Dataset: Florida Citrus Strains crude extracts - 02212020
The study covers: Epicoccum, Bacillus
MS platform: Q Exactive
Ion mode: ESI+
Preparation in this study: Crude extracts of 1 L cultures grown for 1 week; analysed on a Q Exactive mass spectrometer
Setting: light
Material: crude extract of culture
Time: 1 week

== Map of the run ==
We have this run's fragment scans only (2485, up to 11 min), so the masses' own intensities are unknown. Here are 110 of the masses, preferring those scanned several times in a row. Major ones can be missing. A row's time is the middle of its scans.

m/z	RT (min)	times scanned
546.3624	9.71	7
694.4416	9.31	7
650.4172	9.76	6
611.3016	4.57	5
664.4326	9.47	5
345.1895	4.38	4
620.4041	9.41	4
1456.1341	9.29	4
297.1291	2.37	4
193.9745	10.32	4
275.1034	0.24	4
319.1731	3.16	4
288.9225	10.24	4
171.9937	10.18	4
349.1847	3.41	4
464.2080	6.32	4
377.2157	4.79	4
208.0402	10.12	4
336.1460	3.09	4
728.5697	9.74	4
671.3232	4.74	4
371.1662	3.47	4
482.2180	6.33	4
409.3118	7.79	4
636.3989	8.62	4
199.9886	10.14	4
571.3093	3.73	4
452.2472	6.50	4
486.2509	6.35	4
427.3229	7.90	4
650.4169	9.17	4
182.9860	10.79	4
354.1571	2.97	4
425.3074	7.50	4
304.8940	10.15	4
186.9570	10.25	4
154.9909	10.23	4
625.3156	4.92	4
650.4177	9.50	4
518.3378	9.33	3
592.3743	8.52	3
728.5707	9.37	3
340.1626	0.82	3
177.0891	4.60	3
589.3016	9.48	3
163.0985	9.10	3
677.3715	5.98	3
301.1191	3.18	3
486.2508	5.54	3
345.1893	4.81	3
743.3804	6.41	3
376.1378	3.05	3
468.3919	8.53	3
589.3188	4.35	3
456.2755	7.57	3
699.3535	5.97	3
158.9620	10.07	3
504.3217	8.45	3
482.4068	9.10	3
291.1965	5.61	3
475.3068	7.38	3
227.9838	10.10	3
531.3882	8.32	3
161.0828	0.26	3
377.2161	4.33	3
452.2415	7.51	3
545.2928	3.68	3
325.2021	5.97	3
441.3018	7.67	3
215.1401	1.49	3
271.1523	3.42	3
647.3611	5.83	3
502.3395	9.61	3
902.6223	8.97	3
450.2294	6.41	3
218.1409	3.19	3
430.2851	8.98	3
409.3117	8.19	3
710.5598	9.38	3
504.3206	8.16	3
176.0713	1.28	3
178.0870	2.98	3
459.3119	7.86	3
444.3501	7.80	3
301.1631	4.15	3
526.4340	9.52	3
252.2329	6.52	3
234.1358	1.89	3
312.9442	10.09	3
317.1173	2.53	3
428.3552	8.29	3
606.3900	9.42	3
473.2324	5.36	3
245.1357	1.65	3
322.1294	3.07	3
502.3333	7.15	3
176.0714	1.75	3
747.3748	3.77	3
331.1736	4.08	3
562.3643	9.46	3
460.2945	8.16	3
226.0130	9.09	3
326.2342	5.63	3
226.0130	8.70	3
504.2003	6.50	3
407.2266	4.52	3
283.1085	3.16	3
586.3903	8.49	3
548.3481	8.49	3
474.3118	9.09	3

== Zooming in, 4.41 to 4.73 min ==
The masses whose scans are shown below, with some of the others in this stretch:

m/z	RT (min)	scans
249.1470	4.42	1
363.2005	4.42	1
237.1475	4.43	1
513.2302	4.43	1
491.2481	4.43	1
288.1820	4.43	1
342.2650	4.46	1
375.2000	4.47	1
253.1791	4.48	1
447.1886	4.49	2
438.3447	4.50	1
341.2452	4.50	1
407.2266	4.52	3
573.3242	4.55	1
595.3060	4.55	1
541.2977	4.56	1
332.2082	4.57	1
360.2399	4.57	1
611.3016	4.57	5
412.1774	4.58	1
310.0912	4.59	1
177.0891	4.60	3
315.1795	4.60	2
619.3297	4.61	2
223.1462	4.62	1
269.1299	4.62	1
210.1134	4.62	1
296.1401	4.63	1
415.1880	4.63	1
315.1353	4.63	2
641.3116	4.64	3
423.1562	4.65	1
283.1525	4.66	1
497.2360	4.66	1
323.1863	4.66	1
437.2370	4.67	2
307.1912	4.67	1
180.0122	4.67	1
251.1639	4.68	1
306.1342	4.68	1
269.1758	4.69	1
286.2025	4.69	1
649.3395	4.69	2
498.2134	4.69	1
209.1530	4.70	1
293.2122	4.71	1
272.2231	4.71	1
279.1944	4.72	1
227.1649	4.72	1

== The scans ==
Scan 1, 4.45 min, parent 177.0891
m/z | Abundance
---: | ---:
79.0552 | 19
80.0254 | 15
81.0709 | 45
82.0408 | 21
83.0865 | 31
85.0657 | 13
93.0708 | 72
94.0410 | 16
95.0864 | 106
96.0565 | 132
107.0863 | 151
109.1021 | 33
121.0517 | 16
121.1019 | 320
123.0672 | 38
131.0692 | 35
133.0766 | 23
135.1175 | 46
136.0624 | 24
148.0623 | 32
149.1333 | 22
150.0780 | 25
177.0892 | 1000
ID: Likely formula C9H14O2 ([M+Na]+, ion C9H14NaO2+). This ion alone may not settle the call.
Annotated peaks:
  m/z 79.0552 C6H7+ loss of C3H7NaO2
  m/z 81.0709 C6H9+ loss of C3H5NaO2
  m/z 83.0865 C6H11+ loss of C3H3NaO2
  m/z 85.0657 C5H9O+ loss of C4H5NaO
  m/z 93.0708 C7H9+ loss of C2H5NaO2
  m/z 95.0864 C7H11+ loss of C2H3NaO2
  m/z 107.0863 C8H11+ loss of CH3NaO2
  m/z 109.1021 C8H13+ loss of CHNaO2
  m/z 177.0892 C9H14NaO2+ (precursor)

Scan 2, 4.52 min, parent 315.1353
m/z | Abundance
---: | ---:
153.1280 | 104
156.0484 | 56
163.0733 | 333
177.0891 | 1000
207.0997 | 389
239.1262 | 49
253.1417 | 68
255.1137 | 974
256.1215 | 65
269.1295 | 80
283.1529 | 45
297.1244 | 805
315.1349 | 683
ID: Likely formula C17H18N2O4 ([M+H]+, ion C17H19N2O4+).

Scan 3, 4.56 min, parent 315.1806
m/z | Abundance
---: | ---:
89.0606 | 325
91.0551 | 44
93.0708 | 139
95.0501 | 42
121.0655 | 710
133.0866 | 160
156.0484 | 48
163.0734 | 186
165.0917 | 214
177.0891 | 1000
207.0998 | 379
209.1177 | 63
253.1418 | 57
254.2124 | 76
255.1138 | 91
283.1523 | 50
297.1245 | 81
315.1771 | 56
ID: Tentative composition C16H27O6+. This spectrum alone may not be enough to confirm it. Much of the strong signal is not assigned to this ion.

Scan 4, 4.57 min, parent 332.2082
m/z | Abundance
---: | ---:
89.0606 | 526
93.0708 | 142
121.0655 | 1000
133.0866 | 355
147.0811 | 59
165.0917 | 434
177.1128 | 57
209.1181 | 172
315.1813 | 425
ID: Likely 2-[2-[2-[2-(2-phenoxyethoxy)ethoxy]ethoxy]ethoxy]ethanol, OCCOCCOCCOCCOCCOc1ccccc1 (C16H26O6, [M+NH4]+). Likely class: Phenol ethers.
Annotated peaks:
  m/z 89.0606 C4H9O2+ from *CCOCCO
  m/z 93.0708 C7H9+
  m/z 121.0655 C8H9O+ from *CCOc1ccccc1
  m/z 133.0866 C6H13O3+ from *CCOCCOCCO
  m/z 147.0811 C10H11O+
  m/z 165.0917 C10H13O2+ from *CCOCCOc1ccccc1
  m/z 177.1128 C8H17O4+ from *CCOCCOCCOCCO
  m/z 315.1813 C16H27O6+ loss of NH3
Possible structures for C16H26O6 [M+NH4]+ (probability):
  2-[2-[2-[2-(2-phenoxyethoxy)ethoxy]ethoxy]ethoxy]ethanol, OCCOCCOCCOCCOCCOc1ccccc1 (76%)
  none of these (24%)

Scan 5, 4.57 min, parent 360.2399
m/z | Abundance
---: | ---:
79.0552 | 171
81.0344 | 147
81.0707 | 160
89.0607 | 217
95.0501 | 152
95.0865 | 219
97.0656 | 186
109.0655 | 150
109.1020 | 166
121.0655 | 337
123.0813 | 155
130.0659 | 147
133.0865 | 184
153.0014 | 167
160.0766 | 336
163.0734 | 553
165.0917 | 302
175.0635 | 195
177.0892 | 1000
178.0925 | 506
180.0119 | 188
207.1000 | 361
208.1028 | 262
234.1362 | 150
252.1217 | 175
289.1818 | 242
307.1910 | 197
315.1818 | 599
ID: Mass differences fit C2H7N to 315.1818. By mass alone: 133.0865 C6H13O3+, 130.0659 C9H8N+, 123.0813 C8H11O+, 121.0655 C8H9O+, 109.1020 C8H13+, 109.0655 C7H9O+, 97.0656 C6H9O+, 95.0865 C7H11+, 95.0501 C6H7O+, 89.0607 C4H9O2+, 81.0707 C6H9+, 81.0344 C5H5O+, 79.0552 C6H7+.

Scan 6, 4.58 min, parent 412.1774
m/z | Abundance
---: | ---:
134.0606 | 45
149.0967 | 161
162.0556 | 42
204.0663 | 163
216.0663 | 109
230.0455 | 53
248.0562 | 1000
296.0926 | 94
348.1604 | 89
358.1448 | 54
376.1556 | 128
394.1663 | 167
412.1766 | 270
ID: Likely formula C23H25NO6 ([M+H]+, ion C23H26NO6+).
Annotated peaks:
  m/z 134.0606 C8H8NO+
  m/z 149.0967 C10H13O+
  m/z 162.0556 C9H8NO2+
  m/z 204.0663 C11H10NO3+
  m/z 216.0663 C12H10NO3+
  m/z 230.0455 C12H8NO4+
  m/z 248.0562 C12H10NO5+
  m/z 296.0926 C17H14NO4+
  m/z 348.1604 C22H22NO3+ loss of CH2O2 + H2O
  m/z 358.1448 C23H20NO3+ loss of 3 H2O
  m/z 376.1556 C23H22NO4+ loss of 2 H2O
  m/z 394.1663 C23H24NO5+ loss of H2O
  m/z 412.1766 C23H26NO6+ (precursor)

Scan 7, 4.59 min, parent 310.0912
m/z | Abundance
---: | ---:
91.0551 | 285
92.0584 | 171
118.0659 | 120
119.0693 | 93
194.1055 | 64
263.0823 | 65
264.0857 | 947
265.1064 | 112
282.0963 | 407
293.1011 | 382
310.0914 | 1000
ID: Mass differences fit CO to 282.0963, CH2O2 to 264.0857. By mass alone: 118.0659 C8H8N+, 91.0551 C7H7+.

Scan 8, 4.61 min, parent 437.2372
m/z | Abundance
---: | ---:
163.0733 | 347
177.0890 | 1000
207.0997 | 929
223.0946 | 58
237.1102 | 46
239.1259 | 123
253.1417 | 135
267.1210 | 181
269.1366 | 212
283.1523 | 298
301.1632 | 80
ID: Unknown.

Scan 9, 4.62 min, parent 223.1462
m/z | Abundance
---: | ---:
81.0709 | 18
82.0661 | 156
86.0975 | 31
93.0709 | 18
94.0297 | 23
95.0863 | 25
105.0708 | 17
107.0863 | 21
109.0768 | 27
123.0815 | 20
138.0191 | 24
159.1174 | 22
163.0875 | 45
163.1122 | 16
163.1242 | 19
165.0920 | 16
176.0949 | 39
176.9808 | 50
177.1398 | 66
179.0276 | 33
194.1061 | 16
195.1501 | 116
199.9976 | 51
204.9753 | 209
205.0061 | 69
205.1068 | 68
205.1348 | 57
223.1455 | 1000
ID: Mass differences fit H2O to 205.1348, CH2O2 to 177.1398. By mass alone: 163.1242 C10H15N2+, 159.1174 C12H15+, 123.0815 C8H11O+, 109.0768 C6H9N2+, 107.0863 C8H11+, 105.0708 C8H9+, 95.0863 C7H11+, 94.0297 C5H4NO+, 93.0709 C7H9+, 86.0975 C5H12N+, 82.0661 C5H8N+, 81.0709 C6H9+.

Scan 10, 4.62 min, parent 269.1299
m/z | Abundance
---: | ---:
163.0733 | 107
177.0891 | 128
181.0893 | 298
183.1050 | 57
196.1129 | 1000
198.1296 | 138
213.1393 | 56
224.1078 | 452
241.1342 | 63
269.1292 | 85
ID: Likely formula C16H16N2O2 ([M+H]+, ion C16H17N2O2+).
Annotated peaks:
  m/z 181.0893 C13H11N+•
  m/z 196.1129 C14H14N+ loss of C2H3NO2
  m/z 198.1296 C14H16N+ loss of C2HNO2
  m/z 213.1393 C14H17N2+ loss of C2O2
  m/z 224.1078 C15H14NO+ loss of CH3NO
  m/z 241.1342 C15H17N2O+ loss of CO
  m/z 269.1292 C16H17N2O2+ (precursor)

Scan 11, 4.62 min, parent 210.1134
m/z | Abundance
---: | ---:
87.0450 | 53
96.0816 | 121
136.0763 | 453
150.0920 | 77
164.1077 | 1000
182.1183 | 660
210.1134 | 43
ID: Composition C11H16NO3+; not identified further.
Annotated peaks:
  m/z 87.0450 C4H7O2+
  m/z 96.0816 C6H10N+
  m/z 136.0763 C8H10NO+ loss of C3H6O2
  m/z 150.0920 C9H12NO+ loss of C2H4O2
  m/z 164.1077 C10H14NO+ loss of CH2O2
  m/z 182.1183 C10H16NO2+ loss of CO
  m/z 210.1134 C11H16NO3+ (precursor)

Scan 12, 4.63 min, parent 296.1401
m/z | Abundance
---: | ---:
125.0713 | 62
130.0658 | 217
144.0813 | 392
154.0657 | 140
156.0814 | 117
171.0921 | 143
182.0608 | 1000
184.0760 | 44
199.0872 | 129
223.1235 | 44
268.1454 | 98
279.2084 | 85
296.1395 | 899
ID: Likely formula C17H17N3O2 ([M+H]+, ion C17H18N3O2+).
Annotated peaks:
  m/z 125.0713 C6H9N2O+
  m/z 130.0658 C9H8N+
  m/z 144.0813 C10H10N+
  m/z 154.0657 C11H8N+
  m/z 156.0814 C11H10N+
  m/z 171.0921 C11H11N2+
  m/z 182.0608 C12H8NO+
  m/z 184.0760 C12H10NO+
  m/z 199.0872 C12H11N2O+ loss of C5H7NO
  m/z 223.1235 C15H15N2+ loss of C2H3NO2
  m/z 268.1454 C16H18N3O+ loss of CO
  m/z 296.1395 C17H18N3O2+ (precursor)
Possible structures for C17H17N3O2 [M+H]+ (probability):
  O=C1C2Cc3c([nH]c4ccccc34)CN2C(=O)C2CCCN12 (48%)
  Cc1[nH]c2ccccc2c1C=C1NC(=O)C2CCCN2C1=O (5%)
  O=C1C2Cc3c([nH]c4ccccc34)CN2C(=O)CN1C1CC1 (4%)
  none of these (43%)

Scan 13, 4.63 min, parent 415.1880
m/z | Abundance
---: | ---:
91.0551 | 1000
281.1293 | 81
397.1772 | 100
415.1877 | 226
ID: [M+H]+ of C22H26N2O6; a weak lead is Cc1cc2c(cc1C)n(CC(O)C(O)C(O)CO)c(=O)c(=O)n2Cc1ccccc1 or something close to it.
Annotated peaks:
  m/z 91.0551 C7H7+
  m/z 281.1293 C17H17N2O2+
  m/z 397.1772 C22H25N2O5+ loss of H2O
  m/z 415.1877 C22H27N2O6+ (precursor)
Possible structures for C22H26N2O6 [M+H]+ (probability):
  Cc1cc2c(cc1C)n(CC(O)C(O)C(O)CO)c(=O)c(=O)n2Cc1ccccc1 (22%)
  none of these (78%)

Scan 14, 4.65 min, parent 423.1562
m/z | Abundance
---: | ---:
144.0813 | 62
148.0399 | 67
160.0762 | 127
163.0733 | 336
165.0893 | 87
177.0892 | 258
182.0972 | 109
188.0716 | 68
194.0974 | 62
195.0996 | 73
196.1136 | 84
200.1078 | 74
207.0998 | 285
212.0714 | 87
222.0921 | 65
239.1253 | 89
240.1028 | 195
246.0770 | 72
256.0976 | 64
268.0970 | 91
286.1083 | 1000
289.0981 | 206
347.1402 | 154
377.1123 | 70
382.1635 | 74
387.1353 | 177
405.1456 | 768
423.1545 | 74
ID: Likely formula C23H22N2O6 ([M+H]+, ion C23H23N2O6+).
Annotated peaks:
  m/z 144.0813 C10H10N+
  m/z 148.0399 C8H6NO2+
  m/z 160.0762 C10H10NO+
  m/z 182.0972 C13H12N+
  m/z 188.0716 C11H10NO2+
  m/z 194.0974 C14H12N+
  m/z 196.1136 C14H14N+
  m/z 200.1078 C13H14NO+
  m/z 212.0714 C13H10NO2+
  m/z 222.0921 C15H12NO+
  m/z 240.1028 C15H14NO2+
  m/z 246.0770 C13H12NO4+
  m/z 256.0976 C15H14NO3+
  m/z 286.1083 C16H16NO4+
  m/z 289.0981 C18H13N2O2+
  m/z 347.1402 C21H19N2O3+ loss of C2H4O3
  m/z 387.1353 C23H19N2O4+ loss of 2 H2O
  m/z 405.1456 C23H21N2O5+ loss of H2O
  m/z 423.1545 C23H23N2O6+ (precursor)
Possible structures for C23H22N2O6 [M+H]+ (probability):
  Aminoansamycin F, CC1C(=O)NC2=CC(=O)C=C(C2=O)C(Nc2ccccc2C(=O)O)CC=CC=CC1O (18%)
  none of these (82%)

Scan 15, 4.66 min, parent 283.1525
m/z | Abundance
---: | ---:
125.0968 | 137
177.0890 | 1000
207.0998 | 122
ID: By mass alone: 125.0968 C8H13O+.

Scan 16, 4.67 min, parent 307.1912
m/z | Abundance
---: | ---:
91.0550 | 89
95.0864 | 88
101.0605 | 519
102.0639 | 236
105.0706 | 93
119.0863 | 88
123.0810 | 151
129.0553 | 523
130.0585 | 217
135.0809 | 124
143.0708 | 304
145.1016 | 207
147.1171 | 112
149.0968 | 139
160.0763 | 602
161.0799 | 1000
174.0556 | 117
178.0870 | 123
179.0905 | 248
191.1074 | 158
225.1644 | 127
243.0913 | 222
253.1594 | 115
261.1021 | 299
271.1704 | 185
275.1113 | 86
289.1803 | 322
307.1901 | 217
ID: Tentative composition C18H27O4+.

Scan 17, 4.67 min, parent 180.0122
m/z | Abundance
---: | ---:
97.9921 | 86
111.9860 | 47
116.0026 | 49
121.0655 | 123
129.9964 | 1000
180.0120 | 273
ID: Tentative composition C8H6NO2S+.
Annotated peaks:
  m/z 111.9860 C4H2NOS+ loss of C4H4O
  m/z 129.9964 C4H4NO2S+ loss of C4H2
  m/z 180.0120 C8H6NO2S+ (precursor)
Possible structures for C8H5NO2S [M+H]+ (probability):
  furan-3-yl(1,3-thiazol-4-yl)methanone, O=C(c1ccoc1)c1cscn1 (20%)
  none of these (80%)

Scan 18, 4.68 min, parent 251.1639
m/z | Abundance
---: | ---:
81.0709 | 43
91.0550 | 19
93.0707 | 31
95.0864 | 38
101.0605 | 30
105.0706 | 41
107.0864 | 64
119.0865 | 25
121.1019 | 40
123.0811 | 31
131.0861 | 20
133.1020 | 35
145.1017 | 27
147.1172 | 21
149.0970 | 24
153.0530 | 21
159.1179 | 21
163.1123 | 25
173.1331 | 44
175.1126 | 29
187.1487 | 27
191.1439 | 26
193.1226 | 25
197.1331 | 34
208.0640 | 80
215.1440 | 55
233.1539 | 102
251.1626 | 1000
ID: Mass differences fit H2O to 233.1539, 2 H2O to 215.1440, 3 H2O to 197.1331, CH2O2 + H2O to 187.1487. By mass alone: 173.1331 C13H17+, 159.1179 C12H15+, 149.0970 C10H13O+, 147.1172 C11H15+, 145.1017 C11H13+, 133.1020 C10H13+, 131.0861 C10H11+, 123.0811 C8H11O+, 121.1019 C9H13+, 119.0865 C9H11+, 107.0864 C8H11+, 105.0706 C8H9+, 101.0605 C5H9O2+, 95.0864 C7H11+, 93.0707 C7H9+, 91.0550 C7H7+, 81.0709 C6H9+.

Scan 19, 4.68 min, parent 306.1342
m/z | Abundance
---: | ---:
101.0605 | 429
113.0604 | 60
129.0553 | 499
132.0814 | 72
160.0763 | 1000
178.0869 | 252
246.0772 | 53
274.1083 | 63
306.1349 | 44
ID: Likely formula C16H19NO5 ([M+H]+, ion C16H20NO5+).
Annotated peaks:
  m/z 101.0605 C5H9O2+
  m/z 113.0604 C6H9O2+
  m/z 129.0553 C6H9O3+
  m/z 132.0814 C9H10N+
  m/z 160.0763 C10H10NO+
  m/z 178.0869 C10H12NO2+
  m/z 246.0772 C13H12NO4+ loss of C3H8O
  m/z 274.1083 C15H16NO4+ loss of CH4O
  m/z 306.1349 C16H20NO5+ (precursor)

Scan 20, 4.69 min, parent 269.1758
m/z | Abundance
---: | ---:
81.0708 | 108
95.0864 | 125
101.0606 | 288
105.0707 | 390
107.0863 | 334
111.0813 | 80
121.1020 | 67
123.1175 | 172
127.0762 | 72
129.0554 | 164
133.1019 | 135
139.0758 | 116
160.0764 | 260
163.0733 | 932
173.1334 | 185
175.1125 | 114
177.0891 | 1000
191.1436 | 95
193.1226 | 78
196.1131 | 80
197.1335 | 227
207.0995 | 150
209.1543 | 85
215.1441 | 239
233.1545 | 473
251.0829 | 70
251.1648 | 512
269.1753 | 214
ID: Tentative composition C15H25O4+.
Annotated peaks:
  m/z 81.0708 C6H9+
  m/z 95.0864 C7H11+
  m/z 101.0606 C5H9O2+
  m/z 105.0707 C8H9+
  m/z 107.0863 C8H11+
  m/z 111.0813 C7H11O+
  m/z 121.1020 C9H13+
  m/z 123.1175 C9H15+
  m/z 127.0762 C7H11O2+
  m/z 129.0554 C6H9O3+
  m/z 133.1019 C10H13+
  m/z 139.0758 C8H11O2+
  m/z 173.1334 C13H17+
  m/z 175.1125 C12H15O+
  m/z 191.1436 C13H19O+ loss of C2H6O3
  m/z 193.1226 C12H17O2+ loss of C3H8O2
  m/z 197.1335 C15H17+
  m/z 209.1543 C13H21O2+ loss of C2H4O2
  m/z 215.1441 C15H19O+ loss of 3 H2O
  m/z 233.1545 C15H21O2+ loss of 2 H2O
  m/z 251.1648 C15H23O3+ loss of H2O
  m/z 269.1753 C15H25O4+ (precursor)

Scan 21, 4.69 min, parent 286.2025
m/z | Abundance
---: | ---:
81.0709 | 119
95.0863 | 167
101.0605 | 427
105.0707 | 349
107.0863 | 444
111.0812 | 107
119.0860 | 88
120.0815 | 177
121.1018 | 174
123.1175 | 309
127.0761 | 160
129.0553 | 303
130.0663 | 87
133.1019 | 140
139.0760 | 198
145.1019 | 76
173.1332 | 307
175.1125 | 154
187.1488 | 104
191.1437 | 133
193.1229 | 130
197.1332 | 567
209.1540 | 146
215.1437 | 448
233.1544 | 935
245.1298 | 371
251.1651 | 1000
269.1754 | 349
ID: Composition C15H28NO4+; not identified further.
Annotated peaks:
  m/z 81.0709 C6H9+
  m/z 95.0863 C7H11+
  m/z 101.0605 C5H9O2+
  m/z 105.0707 C8H9+
  m/z 107.0863 C8H11+
  m/z 111.0812 C7H11O+
  m/z 119.0860 C9H11+
  m/z 121.1018 C9H13+
  m/z 123.1175 C9H15+
  m/z 127.0761 C7H11O2+
  m/z 129.0553 C6H9O3+
  m/z 133.1019 C10H13+
  m/z 139.0760 C8H11O2+
  m/z 145.1019 C11H13+
  m/z 173.1332 C13H17+
  m/z 175.1125 C12H15O+
  m/z 187.1488 C14H19+
  m/z 191.1437 C13H19O+
  m/z 193.1229 C12H17O2+
  m/z 197.1332 C15H17+
  m/z 209.1540 C13H21O2+ loss of C2H7NO2
  m/z 215.1437 C15H19O+
  m/z 233.1544 C15H21O2+ loss of 2 H2O + NH3
  m/z 251.1651 C15H23O3+ loss of H2O + NH3
  m/z 269.1754 C15H25O4+ loss of NH3

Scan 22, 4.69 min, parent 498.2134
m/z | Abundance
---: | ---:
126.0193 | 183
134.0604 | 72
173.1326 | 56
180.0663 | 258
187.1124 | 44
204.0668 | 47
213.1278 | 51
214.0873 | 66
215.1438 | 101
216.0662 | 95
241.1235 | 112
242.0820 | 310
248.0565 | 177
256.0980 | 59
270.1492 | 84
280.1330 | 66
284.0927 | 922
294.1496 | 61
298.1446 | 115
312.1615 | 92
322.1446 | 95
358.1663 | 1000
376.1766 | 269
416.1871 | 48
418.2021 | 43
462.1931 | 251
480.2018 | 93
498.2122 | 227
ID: Likely formula C27H31NO8 ([M+H]+, ion C27H32NO8+).
Annotated peaks:
  m/z 126.0193 C5H4NO3+
  m/z 134.0604 C8H8NO+
  m/z 173.1326 C13H17+
  m/z 180.0663 C9H10NO3+
  m/z 187.1124 C13H15O+
  m/z 204.0668 C11H10NO3+
  m/z 213.1278 C15H17O+
  m/z 214.0873 C13H12NO2+
  m/z 215.1438 C15H19O+
  m/z 216.0662 C12H10NO3+
  m/z 241.1235 C16H17O2+
  m/z 242.0820 C14H12NO3+
  m/z 248.0565 C12H10NO5+
  m/z 256.0980 C15H14NO3+
  m/z 284.0927 C16H14NO4+
  m/z 294.1496 C19H20NO2+
  m/z 298.1446 C18H20NO3+
  m/z 312.1615 C19H22NO3+
  m/z 322.1446 C20H20NO3+
  m/z 358.1663 C20H24NO5+
  m/z 376.1766 C20H26NO6+
  m/z 416.1871 C26H26NO4+
  m/z 418.2021 C26H28NO4+ loss of CH4O4
  m/z 462.1931 C27H28NO6+ loss of 2 H2O
  m/z 498.2122 C27H32NO8+ (precursor)

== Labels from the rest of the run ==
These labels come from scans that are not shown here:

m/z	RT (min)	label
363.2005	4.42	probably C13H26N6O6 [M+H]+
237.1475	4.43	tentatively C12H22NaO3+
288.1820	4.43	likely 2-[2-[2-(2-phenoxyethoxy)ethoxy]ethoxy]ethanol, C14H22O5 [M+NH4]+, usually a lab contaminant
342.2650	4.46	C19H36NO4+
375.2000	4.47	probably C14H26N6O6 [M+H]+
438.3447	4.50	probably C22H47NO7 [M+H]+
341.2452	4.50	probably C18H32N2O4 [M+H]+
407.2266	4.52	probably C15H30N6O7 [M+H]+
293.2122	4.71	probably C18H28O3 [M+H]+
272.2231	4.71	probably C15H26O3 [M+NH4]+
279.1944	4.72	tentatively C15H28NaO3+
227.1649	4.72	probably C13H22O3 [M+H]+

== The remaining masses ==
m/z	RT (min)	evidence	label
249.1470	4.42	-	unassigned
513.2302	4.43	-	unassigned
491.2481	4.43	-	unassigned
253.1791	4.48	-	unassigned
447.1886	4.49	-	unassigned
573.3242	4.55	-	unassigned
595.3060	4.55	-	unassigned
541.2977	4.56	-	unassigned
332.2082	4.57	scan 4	likely 2-[2-[2-[2-(2-phenoxyethoxy)ethoxy]ethoxy]ethoxy]ethanol, C16H26O6 [M+NH4]+, usually a lab contaminant
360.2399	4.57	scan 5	unassigned
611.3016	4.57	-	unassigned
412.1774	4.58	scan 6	probably C23H25NO6 [M+H]+
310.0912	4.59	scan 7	unassigned
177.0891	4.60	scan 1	probably C9H14O2 [M+Na]+
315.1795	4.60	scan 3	tentatively C16H27O6+ (the spectrum may be mixed)
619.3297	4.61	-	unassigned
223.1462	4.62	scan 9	unassigned
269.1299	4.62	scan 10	probably C16H16N2O2 [M+H]+
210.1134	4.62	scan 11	C11H16NO3+
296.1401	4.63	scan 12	probably C17H17N3O2 [M+H]+
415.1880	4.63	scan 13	tentatively Cc1cc2c(cc1C)n(CC(O)C(O)C(O)CO)c(=O)c(=O)n2Cc1ccccc1 or an isomer, C22H26N2O6 [M+H]+
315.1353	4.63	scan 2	probably C17H18N2O4 [M+H]+
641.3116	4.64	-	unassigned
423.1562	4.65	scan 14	probably C23H22N2O6 [M+H]+
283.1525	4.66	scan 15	unassigned
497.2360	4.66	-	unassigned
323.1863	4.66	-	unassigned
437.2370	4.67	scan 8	unassigned
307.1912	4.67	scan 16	tentatively C18H27O4+
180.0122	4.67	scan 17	tentatively C8H6NO2S+
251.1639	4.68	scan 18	unassigned
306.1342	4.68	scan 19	probably C16H19NO5 [M+H]+
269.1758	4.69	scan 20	tentatively C15H25O4+
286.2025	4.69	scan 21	C15H28NO4+
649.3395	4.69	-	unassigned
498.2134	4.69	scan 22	probably C27H31NO8 [M+H]+
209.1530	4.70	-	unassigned